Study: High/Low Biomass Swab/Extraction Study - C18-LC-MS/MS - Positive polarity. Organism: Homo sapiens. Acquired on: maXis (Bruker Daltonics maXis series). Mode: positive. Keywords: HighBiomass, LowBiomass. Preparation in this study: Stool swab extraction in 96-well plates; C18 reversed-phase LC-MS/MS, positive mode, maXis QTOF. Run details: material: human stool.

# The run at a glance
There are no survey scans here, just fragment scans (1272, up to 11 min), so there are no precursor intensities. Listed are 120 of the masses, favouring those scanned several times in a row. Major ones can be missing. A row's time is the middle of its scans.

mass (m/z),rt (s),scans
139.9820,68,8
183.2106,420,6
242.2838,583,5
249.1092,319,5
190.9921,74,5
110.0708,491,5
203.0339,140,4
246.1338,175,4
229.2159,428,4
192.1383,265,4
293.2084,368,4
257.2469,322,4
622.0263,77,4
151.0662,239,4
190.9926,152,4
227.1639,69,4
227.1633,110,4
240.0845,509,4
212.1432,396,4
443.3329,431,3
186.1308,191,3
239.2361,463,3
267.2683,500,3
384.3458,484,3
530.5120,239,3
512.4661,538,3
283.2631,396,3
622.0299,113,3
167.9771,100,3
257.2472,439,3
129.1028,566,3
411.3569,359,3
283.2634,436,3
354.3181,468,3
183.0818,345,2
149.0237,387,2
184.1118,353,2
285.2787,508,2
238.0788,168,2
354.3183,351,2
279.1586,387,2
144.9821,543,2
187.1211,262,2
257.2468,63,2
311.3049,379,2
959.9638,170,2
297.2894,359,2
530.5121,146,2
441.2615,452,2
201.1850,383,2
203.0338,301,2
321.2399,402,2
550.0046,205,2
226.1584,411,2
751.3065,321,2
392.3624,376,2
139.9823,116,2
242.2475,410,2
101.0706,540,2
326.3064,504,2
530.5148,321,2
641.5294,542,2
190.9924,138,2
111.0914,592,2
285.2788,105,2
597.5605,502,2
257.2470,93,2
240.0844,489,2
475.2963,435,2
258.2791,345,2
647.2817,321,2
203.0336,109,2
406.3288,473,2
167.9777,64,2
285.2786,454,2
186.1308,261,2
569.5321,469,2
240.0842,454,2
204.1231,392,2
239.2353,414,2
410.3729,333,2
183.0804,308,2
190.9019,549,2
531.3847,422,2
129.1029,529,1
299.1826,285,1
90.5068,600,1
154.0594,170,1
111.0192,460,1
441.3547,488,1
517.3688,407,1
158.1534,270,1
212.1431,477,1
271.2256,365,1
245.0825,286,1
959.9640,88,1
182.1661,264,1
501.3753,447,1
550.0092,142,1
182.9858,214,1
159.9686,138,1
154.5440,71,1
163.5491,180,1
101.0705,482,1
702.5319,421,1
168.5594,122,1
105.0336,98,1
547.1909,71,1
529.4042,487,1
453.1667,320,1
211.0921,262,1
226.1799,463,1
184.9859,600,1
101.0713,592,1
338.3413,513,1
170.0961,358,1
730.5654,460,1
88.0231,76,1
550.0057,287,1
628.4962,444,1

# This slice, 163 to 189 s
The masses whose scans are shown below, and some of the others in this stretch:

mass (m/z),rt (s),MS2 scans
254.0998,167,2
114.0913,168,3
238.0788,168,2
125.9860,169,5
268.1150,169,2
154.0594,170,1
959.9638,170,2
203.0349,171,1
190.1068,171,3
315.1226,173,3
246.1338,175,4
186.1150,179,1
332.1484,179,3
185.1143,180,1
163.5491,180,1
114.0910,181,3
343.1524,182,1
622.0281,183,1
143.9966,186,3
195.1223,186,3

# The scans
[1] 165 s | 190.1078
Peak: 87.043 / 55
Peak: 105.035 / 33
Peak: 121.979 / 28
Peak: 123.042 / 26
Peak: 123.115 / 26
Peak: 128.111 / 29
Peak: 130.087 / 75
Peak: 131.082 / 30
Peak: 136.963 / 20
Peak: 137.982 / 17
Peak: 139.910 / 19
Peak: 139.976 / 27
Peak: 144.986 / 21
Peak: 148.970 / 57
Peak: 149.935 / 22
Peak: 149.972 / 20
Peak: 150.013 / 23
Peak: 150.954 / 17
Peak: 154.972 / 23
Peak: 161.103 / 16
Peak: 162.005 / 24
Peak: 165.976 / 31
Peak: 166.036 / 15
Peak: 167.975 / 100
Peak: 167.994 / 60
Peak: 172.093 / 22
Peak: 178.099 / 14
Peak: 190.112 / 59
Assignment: Mass differences fit C2H4O2 to 130.087. By mass alone: 87.043 C4H7O2+.

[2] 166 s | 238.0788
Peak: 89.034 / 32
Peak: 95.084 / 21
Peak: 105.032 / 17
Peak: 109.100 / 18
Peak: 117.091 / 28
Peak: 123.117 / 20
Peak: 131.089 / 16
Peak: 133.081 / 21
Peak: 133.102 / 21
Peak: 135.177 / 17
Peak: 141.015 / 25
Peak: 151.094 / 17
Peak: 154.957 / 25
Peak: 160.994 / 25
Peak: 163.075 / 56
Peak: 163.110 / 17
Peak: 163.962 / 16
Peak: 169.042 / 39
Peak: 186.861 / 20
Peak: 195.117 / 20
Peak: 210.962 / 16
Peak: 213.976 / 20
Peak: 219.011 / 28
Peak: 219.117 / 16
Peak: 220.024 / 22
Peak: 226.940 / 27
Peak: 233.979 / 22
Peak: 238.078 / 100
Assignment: No annotation.

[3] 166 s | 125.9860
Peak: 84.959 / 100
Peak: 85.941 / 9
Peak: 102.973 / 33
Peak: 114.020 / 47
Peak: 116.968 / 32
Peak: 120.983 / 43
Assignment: Reads as calcium adduct ion (CaC3H4NO2+).

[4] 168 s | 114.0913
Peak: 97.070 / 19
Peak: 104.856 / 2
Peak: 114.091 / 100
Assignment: Ion formula C6H12NO+; adduct and structure open. This scan alone may not settle the call.

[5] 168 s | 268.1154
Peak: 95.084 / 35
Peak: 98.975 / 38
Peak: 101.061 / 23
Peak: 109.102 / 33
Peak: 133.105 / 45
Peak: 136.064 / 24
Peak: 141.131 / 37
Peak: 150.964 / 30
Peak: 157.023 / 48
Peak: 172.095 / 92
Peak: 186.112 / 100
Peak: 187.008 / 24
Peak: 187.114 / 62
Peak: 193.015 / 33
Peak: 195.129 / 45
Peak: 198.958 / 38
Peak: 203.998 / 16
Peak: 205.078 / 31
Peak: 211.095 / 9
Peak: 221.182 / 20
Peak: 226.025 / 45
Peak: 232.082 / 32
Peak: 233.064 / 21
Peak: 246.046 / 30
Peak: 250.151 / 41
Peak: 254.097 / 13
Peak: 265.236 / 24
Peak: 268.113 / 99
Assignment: By mass alone: 109.102 C8H13+, 101.061 C5H9O2+.

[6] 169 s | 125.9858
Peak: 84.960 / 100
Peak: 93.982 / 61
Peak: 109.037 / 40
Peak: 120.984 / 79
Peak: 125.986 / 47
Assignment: Reads as calcium adduct ion (CaC3H4NO2+). This scan alone may not settle the call.

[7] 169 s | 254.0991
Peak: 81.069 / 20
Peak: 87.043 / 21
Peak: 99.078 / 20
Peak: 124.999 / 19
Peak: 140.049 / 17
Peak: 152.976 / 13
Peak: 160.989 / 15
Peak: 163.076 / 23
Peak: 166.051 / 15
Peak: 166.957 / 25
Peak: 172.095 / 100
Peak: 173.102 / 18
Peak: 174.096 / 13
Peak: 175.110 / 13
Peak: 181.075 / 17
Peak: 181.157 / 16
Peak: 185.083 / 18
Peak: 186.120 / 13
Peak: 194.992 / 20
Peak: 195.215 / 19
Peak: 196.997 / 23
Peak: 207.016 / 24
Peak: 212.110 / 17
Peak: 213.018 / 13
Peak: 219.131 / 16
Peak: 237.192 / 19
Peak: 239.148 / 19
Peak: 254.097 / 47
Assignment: Best ion formula, uncertain: C10H17NNaO5+. This scan alone may not settle the call.

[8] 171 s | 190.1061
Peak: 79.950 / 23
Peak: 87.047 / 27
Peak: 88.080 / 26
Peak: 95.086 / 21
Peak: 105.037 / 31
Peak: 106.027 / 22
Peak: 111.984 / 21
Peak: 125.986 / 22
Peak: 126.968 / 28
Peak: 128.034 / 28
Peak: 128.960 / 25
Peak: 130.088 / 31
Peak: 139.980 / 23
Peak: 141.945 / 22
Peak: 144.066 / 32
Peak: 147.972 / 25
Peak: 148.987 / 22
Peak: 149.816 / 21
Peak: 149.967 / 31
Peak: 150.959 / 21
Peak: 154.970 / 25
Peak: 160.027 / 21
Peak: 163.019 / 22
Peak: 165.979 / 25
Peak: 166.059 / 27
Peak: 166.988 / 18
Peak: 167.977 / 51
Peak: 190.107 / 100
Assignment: By mass alone: 144.066 C6H10NO3+.

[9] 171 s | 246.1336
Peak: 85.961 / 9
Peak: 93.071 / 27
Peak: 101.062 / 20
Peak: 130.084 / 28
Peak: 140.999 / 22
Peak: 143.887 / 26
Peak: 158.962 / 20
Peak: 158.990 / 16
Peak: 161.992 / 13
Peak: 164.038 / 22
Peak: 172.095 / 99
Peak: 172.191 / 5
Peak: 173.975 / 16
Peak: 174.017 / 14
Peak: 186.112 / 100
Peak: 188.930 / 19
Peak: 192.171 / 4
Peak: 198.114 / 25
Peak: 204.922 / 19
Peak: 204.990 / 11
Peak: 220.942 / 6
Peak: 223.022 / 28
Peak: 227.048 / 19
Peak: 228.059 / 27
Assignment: Best ion formula, uncertain: C11H20NO5+.

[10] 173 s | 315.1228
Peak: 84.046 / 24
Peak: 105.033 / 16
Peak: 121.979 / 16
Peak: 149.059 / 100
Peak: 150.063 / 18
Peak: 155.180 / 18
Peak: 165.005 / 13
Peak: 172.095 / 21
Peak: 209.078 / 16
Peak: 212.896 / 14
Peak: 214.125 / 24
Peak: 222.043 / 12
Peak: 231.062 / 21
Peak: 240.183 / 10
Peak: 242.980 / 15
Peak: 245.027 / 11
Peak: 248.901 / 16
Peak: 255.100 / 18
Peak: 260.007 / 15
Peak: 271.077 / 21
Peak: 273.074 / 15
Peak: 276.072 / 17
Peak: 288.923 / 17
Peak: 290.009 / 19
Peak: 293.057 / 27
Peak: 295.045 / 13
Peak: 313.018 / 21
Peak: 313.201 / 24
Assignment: Best ion formula, uncertain: C18H19O5+. Much of the strong signal is not assigned to this ion.

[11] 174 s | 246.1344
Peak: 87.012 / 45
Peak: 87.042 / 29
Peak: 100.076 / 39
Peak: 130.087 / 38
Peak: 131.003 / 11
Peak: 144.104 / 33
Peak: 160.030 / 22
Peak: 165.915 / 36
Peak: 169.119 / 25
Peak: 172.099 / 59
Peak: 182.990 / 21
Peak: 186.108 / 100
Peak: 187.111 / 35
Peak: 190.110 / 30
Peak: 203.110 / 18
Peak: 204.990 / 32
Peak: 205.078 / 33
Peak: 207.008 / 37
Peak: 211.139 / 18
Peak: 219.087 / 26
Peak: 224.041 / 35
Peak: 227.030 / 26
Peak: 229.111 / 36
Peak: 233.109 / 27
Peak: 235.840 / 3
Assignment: Best ion formula, uncertain: C11H20NO5+. This scan alone may not settle the call. Much of the strong signal is not assigned to this ion.

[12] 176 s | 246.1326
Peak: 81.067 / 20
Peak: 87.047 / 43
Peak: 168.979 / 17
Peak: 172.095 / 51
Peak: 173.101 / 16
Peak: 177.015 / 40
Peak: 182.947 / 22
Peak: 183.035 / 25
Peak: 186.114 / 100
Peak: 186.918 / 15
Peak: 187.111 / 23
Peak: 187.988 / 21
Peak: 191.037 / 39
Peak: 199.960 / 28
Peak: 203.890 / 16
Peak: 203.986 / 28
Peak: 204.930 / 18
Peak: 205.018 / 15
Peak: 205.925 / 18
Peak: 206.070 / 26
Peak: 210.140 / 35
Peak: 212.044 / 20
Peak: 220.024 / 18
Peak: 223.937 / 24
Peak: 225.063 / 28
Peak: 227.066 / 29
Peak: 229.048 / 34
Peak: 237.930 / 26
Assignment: Best ion formula, uncertain: C11H20NO5+. This scan alone may not settle the call. Much of the strong signal is not assigned to this ion.

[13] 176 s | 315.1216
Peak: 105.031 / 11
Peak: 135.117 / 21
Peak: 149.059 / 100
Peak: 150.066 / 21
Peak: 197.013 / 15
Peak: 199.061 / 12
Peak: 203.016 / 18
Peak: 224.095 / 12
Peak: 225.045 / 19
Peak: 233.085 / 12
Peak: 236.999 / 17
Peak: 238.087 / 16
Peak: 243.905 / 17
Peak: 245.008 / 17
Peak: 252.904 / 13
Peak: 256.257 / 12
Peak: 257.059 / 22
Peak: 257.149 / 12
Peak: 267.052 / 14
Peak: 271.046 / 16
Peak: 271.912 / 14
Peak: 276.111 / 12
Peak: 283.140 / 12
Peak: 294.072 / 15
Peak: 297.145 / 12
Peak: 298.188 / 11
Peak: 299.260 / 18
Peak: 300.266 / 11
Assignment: Best ion formula, uncertain: C18H19O5+. This scan alone may not settle the call. Much of the strong signal is not assigned to this ion.

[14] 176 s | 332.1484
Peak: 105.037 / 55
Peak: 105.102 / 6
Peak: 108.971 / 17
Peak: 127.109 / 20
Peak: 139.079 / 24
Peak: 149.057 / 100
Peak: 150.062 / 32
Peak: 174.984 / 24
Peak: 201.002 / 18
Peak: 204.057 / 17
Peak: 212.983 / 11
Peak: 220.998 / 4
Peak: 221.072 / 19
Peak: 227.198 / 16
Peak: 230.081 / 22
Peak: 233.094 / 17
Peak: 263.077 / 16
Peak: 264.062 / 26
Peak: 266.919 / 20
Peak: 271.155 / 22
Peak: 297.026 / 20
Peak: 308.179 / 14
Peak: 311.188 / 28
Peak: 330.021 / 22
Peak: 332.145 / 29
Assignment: Best ion formula, uncertain: C18H22NO5+. This scan alone may not settle the call. Much of the strong signal is not assigned to this ion.

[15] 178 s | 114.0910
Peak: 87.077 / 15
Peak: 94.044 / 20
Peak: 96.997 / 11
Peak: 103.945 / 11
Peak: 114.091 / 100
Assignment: Ion formula C6H12NO+; adduct and structure open. This scan alone may not settle the call.

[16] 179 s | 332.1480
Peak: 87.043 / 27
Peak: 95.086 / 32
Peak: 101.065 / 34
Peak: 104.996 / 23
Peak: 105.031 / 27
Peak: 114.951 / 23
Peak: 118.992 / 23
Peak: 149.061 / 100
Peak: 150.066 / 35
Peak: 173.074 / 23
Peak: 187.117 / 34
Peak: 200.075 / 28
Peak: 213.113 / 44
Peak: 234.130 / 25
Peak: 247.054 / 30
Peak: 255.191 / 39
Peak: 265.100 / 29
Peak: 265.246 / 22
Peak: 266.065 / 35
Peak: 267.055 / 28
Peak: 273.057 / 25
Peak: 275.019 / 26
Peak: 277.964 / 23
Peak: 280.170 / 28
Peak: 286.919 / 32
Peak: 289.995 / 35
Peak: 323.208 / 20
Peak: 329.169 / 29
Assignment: Best ion formula, uncertain: C18H22NO5+. This scan alone may not settle the call. Much of the strong signal is not assigned to this ion.

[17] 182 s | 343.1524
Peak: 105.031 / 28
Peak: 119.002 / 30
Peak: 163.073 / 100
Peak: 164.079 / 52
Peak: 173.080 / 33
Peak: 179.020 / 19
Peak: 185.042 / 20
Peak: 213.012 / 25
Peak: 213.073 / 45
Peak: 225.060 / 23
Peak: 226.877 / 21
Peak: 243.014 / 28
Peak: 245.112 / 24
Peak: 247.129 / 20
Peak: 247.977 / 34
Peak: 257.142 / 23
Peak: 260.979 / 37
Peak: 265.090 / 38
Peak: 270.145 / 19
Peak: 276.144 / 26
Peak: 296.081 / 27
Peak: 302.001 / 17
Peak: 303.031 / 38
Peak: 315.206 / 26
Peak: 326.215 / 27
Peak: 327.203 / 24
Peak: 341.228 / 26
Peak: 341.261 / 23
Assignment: Best ion formula, uncertain: C18H24NaO5+. Much of the strong signal is not assigned to this ion.

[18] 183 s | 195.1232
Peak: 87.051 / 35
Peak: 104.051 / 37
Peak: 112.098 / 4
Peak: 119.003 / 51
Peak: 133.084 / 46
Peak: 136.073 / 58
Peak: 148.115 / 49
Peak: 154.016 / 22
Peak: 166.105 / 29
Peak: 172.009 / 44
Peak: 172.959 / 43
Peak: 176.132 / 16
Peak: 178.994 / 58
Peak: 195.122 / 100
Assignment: Best ion formula, uncertain: C8H19O5+. May be an in-source fragment. Much of the strong signal is not assigned to this ion.

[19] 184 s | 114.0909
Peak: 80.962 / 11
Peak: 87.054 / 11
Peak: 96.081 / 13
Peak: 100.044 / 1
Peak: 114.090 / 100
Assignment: Likely formula C6H11NO ([M+H]+, ion C6H12NO+).

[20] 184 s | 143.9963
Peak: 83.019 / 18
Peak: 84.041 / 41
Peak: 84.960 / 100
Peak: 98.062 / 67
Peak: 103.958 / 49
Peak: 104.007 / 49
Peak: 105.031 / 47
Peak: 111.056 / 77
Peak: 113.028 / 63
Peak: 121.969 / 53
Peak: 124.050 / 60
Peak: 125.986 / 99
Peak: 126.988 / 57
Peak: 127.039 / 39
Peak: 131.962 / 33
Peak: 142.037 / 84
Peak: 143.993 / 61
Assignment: Mass differences fit H2O to 125.986.

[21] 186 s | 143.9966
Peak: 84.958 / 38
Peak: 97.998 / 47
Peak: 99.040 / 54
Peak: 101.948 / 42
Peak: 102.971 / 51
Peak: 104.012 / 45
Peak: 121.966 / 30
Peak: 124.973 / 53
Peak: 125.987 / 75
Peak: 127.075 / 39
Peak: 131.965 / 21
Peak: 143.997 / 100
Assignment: Reads as inorganic or metal-containing ion. This scan alone may not settle the call.

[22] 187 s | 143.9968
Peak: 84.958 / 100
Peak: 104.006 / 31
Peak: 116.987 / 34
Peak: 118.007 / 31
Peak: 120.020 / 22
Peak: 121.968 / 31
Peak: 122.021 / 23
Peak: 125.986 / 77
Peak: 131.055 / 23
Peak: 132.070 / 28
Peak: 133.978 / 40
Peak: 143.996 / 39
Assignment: Reads as inorganic or metal-containing ion.

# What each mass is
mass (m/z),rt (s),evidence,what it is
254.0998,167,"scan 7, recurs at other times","tentatively C10H17NNaO5+ (perhaps background, or a peak's tail)"
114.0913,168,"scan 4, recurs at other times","probably C6H12NO+ (perhaps background, or a peak's tail)"
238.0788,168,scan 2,not assigned
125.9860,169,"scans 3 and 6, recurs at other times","probably a calcium adduct ion (perhaps background, or a peak's tail)"
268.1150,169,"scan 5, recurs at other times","not assigned (perhaps background, or a peak's tail)"
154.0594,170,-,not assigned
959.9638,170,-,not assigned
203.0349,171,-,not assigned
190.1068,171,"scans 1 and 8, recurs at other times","not assigned (perhaps background, or a peak's tail)"
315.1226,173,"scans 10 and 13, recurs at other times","tentatively C18H19O5+ (the spectrum may be mixed) (perhaps background, or a peak's tail)"
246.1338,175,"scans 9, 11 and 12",tentatively C11H20NO5+
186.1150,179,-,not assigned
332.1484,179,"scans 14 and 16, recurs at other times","tentatively C18H22NO5+ (the spectrum may be mixed) (perhaps background, or a peak's tail)"
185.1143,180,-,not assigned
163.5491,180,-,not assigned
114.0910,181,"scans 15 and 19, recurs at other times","probably C6H11NO [M+H]+ (perhaps background, or a peak's tail)"
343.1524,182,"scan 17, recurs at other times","tentatively C18H24NaO5+ (the spectrum may be mixed) (perhaps background, or a peak's tail)"
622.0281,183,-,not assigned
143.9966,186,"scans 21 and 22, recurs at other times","probably an inorganic or metal-containing ion (perhaps background, or a peak's tail)"
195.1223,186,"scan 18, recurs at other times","tentatively C8H19O5+ (the spectrum may be mixed) (perhaps background, or a peak's tail)"